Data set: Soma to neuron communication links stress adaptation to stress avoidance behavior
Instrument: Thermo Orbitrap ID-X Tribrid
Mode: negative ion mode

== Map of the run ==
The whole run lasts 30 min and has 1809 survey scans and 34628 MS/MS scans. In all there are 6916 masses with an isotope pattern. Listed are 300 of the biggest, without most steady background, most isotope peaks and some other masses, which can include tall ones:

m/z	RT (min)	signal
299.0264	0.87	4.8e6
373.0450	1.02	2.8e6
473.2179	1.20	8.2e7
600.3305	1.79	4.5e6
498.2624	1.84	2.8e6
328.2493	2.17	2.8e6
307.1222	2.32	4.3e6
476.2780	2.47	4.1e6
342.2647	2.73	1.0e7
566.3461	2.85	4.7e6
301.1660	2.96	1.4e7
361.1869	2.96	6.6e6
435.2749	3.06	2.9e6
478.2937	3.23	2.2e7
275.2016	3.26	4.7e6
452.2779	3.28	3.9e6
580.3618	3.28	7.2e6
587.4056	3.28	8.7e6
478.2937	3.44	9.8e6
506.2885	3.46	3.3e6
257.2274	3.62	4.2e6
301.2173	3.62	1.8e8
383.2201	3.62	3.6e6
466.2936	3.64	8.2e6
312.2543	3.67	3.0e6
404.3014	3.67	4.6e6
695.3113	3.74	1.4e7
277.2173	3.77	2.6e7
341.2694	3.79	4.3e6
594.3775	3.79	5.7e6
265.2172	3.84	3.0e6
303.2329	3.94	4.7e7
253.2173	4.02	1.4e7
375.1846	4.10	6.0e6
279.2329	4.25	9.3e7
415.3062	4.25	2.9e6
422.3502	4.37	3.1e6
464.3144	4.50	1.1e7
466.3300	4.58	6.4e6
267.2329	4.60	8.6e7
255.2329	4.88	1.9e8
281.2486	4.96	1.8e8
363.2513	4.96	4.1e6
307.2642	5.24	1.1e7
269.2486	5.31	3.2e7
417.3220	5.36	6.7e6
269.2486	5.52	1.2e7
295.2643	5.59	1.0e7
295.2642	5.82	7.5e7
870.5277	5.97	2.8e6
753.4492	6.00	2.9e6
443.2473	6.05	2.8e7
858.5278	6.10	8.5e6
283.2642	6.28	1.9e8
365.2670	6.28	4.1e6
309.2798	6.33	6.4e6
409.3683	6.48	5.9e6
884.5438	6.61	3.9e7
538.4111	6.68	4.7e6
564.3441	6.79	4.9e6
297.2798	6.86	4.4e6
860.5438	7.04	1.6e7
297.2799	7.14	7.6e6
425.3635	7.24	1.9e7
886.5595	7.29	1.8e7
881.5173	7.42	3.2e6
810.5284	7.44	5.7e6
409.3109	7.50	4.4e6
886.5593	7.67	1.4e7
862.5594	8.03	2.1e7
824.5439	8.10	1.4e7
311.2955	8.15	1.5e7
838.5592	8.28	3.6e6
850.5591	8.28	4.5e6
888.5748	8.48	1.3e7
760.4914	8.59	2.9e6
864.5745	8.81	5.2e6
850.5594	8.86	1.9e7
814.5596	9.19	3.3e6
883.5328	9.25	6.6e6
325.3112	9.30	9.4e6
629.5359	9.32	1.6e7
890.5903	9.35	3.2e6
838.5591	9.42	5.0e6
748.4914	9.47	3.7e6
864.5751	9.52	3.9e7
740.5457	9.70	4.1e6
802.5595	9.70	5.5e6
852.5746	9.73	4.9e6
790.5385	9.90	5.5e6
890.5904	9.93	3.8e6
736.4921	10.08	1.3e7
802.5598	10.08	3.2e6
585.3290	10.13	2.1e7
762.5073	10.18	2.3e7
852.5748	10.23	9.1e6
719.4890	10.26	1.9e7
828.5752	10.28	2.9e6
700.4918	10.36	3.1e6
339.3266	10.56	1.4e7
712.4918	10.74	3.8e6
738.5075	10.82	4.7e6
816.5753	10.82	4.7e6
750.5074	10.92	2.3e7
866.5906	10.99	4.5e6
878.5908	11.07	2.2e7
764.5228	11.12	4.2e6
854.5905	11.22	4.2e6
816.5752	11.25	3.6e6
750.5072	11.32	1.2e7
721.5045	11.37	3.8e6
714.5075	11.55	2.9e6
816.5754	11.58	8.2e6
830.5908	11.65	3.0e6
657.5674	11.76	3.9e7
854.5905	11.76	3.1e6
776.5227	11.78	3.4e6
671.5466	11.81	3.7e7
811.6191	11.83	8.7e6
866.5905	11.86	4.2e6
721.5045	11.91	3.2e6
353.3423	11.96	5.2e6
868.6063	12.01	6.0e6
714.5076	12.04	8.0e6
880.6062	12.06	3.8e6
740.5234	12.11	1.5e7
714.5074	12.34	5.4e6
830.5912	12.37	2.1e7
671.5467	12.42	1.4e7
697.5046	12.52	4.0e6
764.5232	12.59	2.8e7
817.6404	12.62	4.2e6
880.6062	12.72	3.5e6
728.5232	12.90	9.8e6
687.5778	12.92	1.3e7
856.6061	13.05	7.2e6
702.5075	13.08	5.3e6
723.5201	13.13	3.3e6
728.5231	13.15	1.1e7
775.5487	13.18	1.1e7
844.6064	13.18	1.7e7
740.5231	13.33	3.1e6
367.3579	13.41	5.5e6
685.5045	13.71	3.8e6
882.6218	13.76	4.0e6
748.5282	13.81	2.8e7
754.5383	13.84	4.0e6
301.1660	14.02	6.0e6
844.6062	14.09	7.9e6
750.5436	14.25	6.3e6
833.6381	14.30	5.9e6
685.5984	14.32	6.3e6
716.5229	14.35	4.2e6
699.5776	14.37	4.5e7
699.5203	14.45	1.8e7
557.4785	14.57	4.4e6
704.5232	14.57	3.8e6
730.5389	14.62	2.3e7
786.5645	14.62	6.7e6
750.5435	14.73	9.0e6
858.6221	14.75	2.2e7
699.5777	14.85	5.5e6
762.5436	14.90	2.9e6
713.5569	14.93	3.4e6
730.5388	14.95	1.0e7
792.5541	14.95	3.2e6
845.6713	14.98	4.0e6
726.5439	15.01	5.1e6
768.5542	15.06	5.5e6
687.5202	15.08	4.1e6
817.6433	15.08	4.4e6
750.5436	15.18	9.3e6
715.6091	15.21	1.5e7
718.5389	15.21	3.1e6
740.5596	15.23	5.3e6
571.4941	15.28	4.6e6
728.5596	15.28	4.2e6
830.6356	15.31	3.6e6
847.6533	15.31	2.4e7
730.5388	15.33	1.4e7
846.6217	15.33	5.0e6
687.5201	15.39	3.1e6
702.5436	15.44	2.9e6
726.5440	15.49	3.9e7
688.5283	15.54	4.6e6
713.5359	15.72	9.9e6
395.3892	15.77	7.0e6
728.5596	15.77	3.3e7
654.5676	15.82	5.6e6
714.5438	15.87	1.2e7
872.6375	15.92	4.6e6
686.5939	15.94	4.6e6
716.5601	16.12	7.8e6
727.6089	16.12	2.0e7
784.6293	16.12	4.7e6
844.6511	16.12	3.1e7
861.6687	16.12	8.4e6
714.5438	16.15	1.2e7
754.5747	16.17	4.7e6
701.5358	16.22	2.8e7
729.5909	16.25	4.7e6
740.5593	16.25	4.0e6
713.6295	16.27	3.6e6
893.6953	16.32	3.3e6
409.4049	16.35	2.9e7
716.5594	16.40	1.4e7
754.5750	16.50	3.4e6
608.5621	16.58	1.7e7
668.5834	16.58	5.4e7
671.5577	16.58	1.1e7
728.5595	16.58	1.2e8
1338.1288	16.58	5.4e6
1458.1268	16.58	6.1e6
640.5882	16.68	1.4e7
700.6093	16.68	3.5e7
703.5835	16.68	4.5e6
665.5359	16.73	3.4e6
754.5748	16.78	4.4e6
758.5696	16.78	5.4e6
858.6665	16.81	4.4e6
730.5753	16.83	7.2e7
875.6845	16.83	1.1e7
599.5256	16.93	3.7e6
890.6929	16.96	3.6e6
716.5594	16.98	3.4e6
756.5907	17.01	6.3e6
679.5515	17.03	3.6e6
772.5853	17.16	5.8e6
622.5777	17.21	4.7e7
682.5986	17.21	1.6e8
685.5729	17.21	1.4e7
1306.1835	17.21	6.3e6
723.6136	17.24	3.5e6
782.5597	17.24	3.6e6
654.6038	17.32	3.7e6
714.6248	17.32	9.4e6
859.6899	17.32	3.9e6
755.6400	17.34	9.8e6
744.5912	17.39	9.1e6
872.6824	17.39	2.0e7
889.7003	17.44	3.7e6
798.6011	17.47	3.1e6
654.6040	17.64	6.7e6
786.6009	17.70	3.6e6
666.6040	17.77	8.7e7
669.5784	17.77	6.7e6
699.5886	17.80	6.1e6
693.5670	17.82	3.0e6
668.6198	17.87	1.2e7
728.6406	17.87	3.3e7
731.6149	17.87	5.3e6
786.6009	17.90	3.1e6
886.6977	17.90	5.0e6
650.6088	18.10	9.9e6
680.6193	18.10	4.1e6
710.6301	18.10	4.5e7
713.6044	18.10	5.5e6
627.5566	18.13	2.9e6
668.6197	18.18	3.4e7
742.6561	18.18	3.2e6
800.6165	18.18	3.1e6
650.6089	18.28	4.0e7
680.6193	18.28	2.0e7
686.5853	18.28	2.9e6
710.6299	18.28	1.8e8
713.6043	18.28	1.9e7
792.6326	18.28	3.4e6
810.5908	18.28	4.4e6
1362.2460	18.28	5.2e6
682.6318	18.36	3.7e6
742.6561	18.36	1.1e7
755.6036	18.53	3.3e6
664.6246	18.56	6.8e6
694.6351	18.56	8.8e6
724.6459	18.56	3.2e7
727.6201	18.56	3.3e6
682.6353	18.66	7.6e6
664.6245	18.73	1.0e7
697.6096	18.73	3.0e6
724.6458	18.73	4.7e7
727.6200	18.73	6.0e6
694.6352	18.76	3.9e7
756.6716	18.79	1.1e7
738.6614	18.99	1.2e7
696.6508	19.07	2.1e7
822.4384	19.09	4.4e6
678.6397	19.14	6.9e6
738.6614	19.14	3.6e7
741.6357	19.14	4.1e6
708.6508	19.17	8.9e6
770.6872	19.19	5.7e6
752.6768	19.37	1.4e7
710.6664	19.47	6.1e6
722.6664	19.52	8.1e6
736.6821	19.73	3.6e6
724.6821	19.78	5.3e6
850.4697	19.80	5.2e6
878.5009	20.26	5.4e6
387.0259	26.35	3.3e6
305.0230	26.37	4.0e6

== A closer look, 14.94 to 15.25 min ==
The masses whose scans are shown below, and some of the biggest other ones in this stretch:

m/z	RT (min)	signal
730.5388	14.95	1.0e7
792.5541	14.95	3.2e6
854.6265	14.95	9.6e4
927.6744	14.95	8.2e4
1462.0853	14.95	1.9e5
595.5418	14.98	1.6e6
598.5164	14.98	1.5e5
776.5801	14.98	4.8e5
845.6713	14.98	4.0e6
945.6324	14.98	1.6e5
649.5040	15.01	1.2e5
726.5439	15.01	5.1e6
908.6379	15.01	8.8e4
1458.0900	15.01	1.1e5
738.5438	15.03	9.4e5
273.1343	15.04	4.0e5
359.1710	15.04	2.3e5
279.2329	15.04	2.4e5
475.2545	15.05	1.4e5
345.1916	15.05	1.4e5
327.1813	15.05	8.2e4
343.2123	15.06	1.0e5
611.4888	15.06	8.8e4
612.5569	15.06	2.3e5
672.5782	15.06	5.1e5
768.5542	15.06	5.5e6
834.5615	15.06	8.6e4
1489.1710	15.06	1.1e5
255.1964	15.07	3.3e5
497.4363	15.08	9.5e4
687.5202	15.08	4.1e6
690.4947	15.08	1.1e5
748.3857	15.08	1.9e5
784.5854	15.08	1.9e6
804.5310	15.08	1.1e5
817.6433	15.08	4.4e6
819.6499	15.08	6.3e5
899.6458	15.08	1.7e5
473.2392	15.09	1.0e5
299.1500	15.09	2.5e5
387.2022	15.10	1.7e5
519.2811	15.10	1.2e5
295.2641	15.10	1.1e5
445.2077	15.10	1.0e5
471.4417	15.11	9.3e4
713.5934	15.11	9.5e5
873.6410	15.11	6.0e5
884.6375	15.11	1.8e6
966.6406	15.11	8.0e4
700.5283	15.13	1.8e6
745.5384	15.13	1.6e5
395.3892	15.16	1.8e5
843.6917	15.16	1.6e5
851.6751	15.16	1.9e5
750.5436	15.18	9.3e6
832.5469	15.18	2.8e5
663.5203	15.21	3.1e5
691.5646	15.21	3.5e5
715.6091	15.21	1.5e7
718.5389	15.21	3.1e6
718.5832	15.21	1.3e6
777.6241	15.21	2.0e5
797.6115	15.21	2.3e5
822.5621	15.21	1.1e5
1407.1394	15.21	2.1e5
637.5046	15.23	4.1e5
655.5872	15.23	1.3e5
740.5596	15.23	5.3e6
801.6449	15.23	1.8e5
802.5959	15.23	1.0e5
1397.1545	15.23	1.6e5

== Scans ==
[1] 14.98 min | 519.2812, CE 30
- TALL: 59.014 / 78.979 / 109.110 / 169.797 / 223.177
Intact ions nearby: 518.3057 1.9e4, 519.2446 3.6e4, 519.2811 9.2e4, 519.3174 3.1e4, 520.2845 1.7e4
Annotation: Ion formula probably C25H43O11-. This ion alone may not settle the call. Some main peaks are unassigned, so the spectrum may be mixed.

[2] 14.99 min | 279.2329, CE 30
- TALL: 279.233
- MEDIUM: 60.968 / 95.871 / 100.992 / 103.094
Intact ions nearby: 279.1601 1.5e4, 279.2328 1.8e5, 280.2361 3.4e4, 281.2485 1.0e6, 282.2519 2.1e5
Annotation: Ion formula C18H31O2-; adduct and structure open. May be an in-source fragment.

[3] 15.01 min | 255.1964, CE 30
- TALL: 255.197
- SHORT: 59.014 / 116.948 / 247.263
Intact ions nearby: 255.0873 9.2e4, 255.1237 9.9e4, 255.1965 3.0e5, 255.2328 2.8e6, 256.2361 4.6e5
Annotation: Ion formula C15H27O3-; adduct and structure open. The spectrum may be mixed.

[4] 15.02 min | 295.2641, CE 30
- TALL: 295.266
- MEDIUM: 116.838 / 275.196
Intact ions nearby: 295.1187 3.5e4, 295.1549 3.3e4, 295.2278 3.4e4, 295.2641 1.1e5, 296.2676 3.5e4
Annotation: Ion formula probably C19H35O2-. This scan alone may not settle the call. The spectrum may be mixed.

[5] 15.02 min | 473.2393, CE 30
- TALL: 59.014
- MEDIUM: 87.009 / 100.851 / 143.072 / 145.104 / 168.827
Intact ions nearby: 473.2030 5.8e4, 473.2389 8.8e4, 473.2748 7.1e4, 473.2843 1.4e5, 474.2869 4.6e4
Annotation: Ion formula probably C23H37O10-. This scan alone may not settle the call. The spectrum may be mixed.
Assigned peaks:
- 59.014 C2H3O2-
- 87.009 C3H3O3-
- 143.072 C7H11O3-

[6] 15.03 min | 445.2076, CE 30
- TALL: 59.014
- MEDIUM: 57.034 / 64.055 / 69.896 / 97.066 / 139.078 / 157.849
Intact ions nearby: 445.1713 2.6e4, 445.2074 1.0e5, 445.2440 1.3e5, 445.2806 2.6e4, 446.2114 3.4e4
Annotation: Ion formula probably C21H33O10-. The spectrum may be mixed.
Assigned peaks:
- 57.034 C3H5O-
- 59.014 C2H3O2-
- 97.066 C6H9O-

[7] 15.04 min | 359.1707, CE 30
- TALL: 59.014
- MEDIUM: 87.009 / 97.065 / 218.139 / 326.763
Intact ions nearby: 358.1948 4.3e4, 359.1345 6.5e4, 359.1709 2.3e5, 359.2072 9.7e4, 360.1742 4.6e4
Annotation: Ion formula probably C17H27O8-.
Assigned peaks:
- 59.014 C2H3O2-
- 87.009 C3H3O3-
- 97.065 C6H9O-

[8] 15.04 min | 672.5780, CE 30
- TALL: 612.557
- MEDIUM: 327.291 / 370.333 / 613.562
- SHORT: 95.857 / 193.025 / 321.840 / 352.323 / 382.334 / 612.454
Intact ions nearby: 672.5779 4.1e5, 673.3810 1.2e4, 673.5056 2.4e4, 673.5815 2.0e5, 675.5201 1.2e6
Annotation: Ion C39H78NO7-, likely [M+CH3COO]- of C37H75NO5; structure open.
Assigned peaks:
- 327.291 C20H39O3-
- 370.333 C22H44NO3-
- 382.334 C23H44NO3-
- 612.557 C37H74NO5- (C2H4O2 lost)

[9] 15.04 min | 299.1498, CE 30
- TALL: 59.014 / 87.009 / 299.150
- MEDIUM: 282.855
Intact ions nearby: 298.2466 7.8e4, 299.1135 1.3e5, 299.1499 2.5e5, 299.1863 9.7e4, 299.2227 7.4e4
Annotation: Ion formula probably C15H23O6-. The spectrum may be mixed.
Assigned peaks:
- 59.014 C2H3O2-
- 87.009 C3H3O3-
- 299.150 C15H23O6- precursor

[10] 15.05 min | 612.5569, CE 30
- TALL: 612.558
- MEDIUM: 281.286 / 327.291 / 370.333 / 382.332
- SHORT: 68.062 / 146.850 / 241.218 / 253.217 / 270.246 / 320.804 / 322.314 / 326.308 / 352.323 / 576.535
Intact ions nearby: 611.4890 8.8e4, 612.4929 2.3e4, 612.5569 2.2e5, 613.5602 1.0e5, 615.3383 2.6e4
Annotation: Elutes with scan 8, and together they fit one molecule, C37H75NO5, as [M+CH3COO]- there and [M-H]- here. That would make the ion C37H74NO5-.
Assigned peaks:
- 253.217 C16H29O2-
- 281.286 C19H37O-
- 327.291 C20H39O3-
- 352.323 C22H42NO2-
- 370.333 C22H44NO3-
- 382.332 C23H44NO3-
- 576.535 C37H70NO3- (2 H2O lost)
- 612.558 C37H74NO5- precursor

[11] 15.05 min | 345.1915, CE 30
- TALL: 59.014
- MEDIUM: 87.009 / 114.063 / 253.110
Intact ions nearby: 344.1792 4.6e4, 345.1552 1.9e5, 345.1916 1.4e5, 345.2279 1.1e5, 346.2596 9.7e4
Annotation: Ion formula probably C17H29O7-. The spectrum may be mixed.
Assigned peaks:
- 59.014 C2H3O2-
- 87.009 C3H3O3-

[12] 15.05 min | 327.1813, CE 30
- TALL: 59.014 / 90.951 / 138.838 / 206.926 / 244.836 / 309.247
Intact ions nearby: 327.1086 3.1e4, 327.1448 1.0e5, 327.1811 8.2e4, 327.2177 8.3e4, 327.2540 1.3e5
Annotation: Ion formula probably C17H27O6-. This scan alone may not settle the call. The spectrum may be mixed.

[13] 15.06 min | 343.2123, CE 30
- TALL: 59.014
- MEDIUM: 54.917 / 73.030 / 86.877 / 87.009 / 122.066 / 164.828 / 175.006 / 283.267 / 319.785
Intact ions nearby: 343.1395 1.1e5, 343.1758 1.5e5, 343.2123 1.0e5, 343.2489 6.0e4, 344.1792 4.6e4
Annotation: Ion formula probably C18H31O6-. The spectrum may be mixed.
Assigned peaks:
- 59.014 C2H3O2-
- 73.030 C3H5O2-
- 87.009 C3H3O3-

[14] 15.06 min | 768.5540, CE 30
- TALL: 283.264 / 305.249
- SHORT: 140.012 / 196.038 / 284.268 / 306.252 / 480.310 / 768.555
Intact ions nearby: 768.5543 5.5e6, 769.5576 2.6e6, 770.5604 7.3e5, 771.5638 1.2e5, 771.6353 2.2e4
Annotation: Level 3: PE 18:0_20:3 | C43H80NO8P | [M-H]-.
Assigned peaks:
- 140.012 C2H7NO4P-
- 283.264 C18H35O2-
- 305.249 C20H33O2-
- 480.310 C23H47NO7P-
- 768.555 C43H79NO8P- precursor

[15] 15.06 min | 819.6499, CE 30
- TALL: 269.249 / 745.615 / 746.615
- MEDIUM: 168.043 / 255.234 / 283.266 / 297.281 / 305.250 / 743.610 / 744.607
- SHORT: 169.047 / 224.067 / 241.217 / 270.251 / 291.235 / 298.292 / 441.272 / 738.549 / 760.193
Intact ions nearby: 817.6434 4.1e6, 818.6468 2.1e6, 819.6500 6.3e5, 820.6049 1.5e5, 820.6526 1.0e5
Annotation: Ion formula probably C45H90N2O8P-. The selected precursor is its M+2 isotope peak.

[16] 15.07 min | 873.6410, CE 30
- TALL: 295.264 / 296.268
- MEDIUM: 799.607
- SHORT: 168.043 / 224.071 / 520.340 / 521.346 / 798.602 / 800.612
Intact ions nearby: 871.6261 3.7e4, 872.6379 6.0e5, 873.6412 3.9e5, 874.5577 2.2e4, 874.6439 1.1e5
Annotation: Probably PC 38:2, C46H88NO8P, as [M+CH3COO]-. The selected precursor is its M+1 isotope peak.

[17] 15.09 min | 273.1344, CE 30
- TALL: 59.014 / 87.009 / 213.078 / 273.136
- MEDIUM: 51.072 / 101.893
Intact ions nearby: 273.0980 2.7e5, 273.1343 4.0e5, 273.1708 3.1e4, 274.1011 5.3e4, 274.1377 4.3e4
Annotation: Not annotated.

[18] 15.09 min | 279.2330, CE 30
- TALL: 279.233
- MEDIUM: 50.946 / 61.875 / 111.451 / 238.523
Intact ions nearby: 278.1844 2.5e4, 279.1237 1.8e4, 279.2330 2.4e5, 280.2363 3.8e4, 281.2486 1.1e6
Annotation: Ion formula probably C18H31O2-. This ion alone may not settle the call.

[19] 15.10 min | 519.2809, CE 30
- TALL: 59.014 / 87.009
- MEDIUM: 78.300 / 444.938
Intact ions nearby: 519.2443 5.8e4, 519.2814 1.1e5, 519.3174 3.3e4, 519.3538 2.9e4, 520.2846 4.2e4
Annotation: Ion formula probably C25H43O11-. This ion alone may not settle the call. The spectrum may be mixed.
Assigned peaks:
- 59.014 C2H3O2-
- 87.009 C3H3O3-

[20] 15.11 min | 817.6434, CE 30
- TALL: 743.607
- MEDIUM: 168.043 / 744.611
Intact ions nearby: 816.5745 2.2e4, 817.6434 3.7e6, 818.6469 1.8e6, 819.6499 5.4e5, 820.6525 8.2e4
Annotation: [M+CH3COO]- of SM 38:1;O2, C43H87N2O6P.
Assigned peaks:
- 168.043 C4H11NO4P-
- 743.607 C42H84N2O6P- (C3H6O2 lost)

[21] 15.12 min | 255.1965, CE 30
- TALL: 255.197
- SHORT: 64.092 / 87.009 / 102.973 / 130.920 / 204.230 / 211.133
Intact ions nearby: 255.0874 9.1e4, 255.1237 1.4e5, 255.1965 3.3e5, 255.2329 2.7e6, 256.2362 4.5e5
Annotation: Ion formula probably C15H27O3-. The spectrum may be mixed.

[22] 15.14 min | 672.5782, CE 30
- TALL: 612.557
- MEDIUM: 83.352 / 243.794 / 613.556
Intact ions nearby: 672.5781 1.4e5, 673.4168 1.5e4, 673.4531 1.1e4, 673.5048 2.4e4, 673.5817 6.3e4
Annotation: Ion formula probably C39H78NO7-.
Assigned peaks:
- 612.557 C37H74NO5- (C2H4O2 lost)

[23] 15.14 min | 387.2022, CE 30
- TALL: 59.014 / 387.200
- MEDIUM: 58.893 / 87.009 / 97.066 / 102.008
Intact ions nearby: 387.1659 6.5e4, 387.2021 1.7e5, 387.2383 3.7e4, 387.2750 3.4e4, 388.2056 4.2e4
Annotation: Ion formula probably C19H31O8-.
Assigned peaks:
- 59.014 C2H3O2-
- 87.009 C3H3O3-
- 97.066 C6H9O-
- 387.200 C19H31O8- precursor

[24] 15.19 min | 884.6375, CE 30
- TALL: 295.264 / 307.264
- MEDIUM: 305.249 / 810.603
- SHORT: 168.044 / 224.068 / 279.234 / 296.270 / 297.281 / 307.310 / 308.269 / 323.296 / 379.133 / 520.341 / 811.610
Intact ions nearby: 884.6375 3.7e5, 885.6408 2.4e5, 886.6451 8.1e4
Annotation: Level 3: PC 19:1_20:2 | C47H88NO8P | [M+CH3COO]-.
Assigned peaks:
- 168.044 C4H11NO4P-
- 295.264 C19H35O2-
- 305.249 C20H33O2-
- 307.264 C20H35O2-
- 323.296 C21H39O2-
- 520.341 C26H51NO7P-
- 810.603 C46H85NO8P- (C3H6O2 lost)

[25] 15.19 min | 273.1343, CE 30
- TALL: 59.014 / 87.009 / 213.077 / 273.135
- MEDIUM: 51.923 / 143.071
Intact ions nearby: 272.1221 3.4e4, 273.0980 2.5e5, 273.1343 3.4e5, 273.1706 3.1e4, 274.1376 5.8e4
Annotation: Ion formula C13H21O6-; adduct and structure open.
Assigned peaks:
- 59.014 C2H3O2-
- 87.009 C3H3O3-
- 143.071 C7H11O3-
- 213.077 C10H13O5- (C3H8O lost)
- 273.135 C13H21O6- precursor

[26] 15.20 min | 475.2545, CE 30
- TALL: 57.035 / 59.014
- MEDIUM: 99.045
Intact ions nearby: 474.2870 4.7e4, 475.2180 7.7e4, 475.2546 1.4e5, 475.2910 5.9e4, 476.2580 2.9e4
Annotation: Ion formula C23H39O10-; adduct and structure open.
Assigned peaks:
- 57.035 C3H5O-
- 59.014 C2H3O2-
- 99.045 C5H7O2-

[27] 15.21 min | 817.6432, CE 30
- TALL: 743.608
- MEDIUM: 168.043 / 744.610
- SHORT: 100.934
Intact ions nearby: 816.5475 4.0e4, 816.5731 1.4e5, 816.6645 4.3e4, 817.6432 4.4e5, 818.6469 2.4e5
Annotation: [M+CH3COO]- of SM 38:1;O2, C43H87N2O6P.
Assigned peaks:
- 168.043 C4H11NO4P-
- 743.608 C42H84N2O6P- (C3H6O2 lost)

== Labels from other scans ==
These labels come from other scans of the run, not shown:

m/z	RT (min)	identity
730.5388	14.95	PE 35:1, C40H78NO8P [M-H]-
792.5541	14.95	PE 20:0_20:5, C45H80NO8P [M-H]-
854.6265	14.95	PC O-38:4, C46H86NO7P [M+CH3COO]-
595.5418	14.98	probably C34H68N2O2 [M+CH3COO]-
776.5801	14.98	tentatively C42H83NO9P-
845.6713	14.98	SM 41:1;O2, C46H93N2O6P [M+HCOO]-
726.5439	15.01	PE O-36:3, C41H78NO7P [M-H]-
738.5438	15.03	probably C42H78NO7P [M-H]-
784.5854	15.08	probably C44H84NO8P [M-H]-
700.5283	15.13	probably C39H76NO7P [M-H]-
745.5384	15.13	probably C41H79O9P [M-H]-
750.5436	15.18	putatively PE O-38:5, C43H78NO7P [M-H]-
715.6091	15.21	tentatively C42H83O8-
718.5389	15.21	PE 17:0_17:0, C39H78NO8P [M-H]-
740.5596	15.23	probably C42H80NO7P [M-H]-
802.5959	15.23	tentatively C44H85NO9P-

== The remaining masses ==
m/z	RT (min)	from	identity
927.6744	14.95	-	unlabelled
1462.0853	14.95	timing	probably [2M-H]- of the molecule that gives 730.5388 (PE 35:1)
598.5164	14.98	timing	probably [M+NO3]- of the molecule that gives 595.5418 (C34H68N2O2)
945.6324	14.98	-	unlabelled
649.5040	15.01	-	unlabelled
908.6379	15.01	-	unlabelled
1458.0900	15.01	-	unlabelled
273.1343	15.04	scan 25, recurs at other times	C13H21O6- (perhaps background, or a peak's tail)
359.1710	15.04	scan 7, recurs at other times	tentatively C17H27O8- (perhaps background, or a peak's tail)
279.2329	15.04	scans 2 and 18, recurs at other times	probably C18H31O2- (perhaps background, or a peak's tail)
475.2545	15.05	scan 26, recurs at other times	C23H39O10- (perhaps background, or a peak's tail)
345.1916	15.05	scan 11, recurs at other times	tentatively C17H29O7- (the spectrum may be mixed) (perhaps background, or a peak's tail)
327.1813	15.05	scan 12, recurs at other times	tentatively C17H27O6- (the spectrum may be mixed) (perhaps background, or a peak's tail)
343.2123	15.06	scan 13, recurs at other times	tentatively C18H31O6- (the spectrum may be mixed) (perhaps background, or a peak's tail)
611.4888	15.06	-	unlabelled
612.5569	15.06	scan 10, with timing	probably [M-H]- of the molecule that gives 672.5782 (C37H75NO5)
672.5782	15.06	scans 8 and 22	probably C37H75NO5 [M+CH3COO]-
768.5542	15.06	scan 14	PE 18:0_20:3, C43H80NO8P [M-H]-
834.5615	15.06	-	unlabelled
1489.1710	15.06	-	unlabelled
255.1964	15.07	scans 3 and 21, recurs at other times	probably C15H27O3- (the spectrum may be mixed) (perhaps background, or a peak's tail)
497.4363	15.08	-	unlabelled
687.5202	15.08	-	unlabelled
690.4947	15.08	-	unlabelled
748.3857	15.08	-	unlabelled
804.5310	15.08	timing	probably [M+Cl]- of the molecule that gives 768.5542 (PE 18:0_20:3)
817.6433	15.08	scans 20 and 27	SM 38:1;O2, C43H87N2O6P [M+CH3COO]-
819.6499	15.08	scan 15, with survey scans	probably an isotope peak of 817.6433
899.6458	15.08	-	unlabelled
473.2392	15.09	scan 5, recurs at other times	tentatively C23H37O10- (the spectrum may be mixed) (perhaps background, or a peak's tail)
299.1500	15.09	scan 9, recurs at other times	tentatively C15H23O6- (the spectrum may be mixed) (perhaps background, or a peak's tail)
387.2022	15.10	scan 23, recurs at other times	tentatively C19H31O8- (perhaps background, or a peak's tail)
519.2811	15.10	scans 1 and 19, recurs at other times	tentatively C25H43O11- (the spectrum may be mixed) (perhaps background, or a peak's tail)
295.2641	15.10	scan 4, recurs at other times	tentatively C19H35O2- (the spectrum may be mixed) (perhaps background, or a peak's tail)
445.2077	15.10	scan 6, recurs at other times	tentatively C21H33O10- (the spectrum may be mixed) (perhaps background, or a peak's tail)
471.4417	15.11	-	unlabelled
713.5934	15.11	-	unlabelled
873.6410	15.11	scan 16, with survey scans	probably an isotope peak of 872.6371
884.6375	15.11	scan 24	PC 19:1_20:2, C47H88NO8P [M+CH3COO]-
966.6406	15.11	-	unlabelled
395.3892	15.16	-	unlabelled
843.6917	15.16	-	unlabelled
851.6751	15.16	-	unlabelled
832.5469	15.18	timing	probably [M-H+CH3COONa]- of the molecule that gives 750.5436 (putatively PE O-38:5)
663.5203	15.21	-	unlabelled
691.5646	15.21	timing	probably [M+Cl]- of the molecule that gives 715.6091 (tentatively C40H80O6)
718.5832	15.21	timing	probably [M+NO3]- of the molecule that gives 715.6091 (tentatively C40H80O6)
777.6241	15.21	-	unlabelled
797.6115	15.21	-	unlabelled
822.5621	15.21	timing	probably [M-H+CH3COONa]- of the molecule that gives 740.5596 (C42H80NO7P)
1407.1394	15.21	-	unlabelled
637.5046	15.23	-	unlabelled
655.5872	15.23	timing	probably [M-H]- of the molecule that gives 715.6091 (tentatively C40H80O6)
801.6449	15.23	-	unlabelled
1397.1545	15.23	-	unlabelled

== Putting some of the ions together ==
- At 14.95 min, 2 masses probably come from one molecule, PE 35:1 (C40H78NO8P): 730.5388 [M-H]- and 1462.0853 [2M-H]-.
- At 14.98 min, 2 masses probably come from one molecule, C34H68N2O2: 595.5418 [M+CH3COO]- and 598.5164 [M+NO3]-.
- At 15.06 min, 2 masses probably come from one molecule, PE 18:0_20:3 (C43H80NO8P): 768.5542 [M-H]- and 804.5310 [M+Cl]-.
- At 15.06 min, 2 masses probably come from one molecule, C37H75NO5: 672.5782 [M+CH3COO]- and 612.5569 [M-H]-.
- At 15.18 min, 2 masses probably come from one molecule, putatively PE O-38:5 (C43H78NO7P): 750.5436 [M-H]- and 832.5469 [M-H+CH3COONa]-.
- At 15.21 min, 4 masses probably come from one molecule, C40H80O6: 715.6091 [M+CH3COO]-, 655.5872 [M-H]-, 691.5646 [M+Cl]- and 718.5832 [M+NO3]-.
- At 15.23 min, 2 masses probably come from one molecule, C42H80NO7P: 740.5596 [M-H]- and 822.5621 [M-H+CH3COONa]-.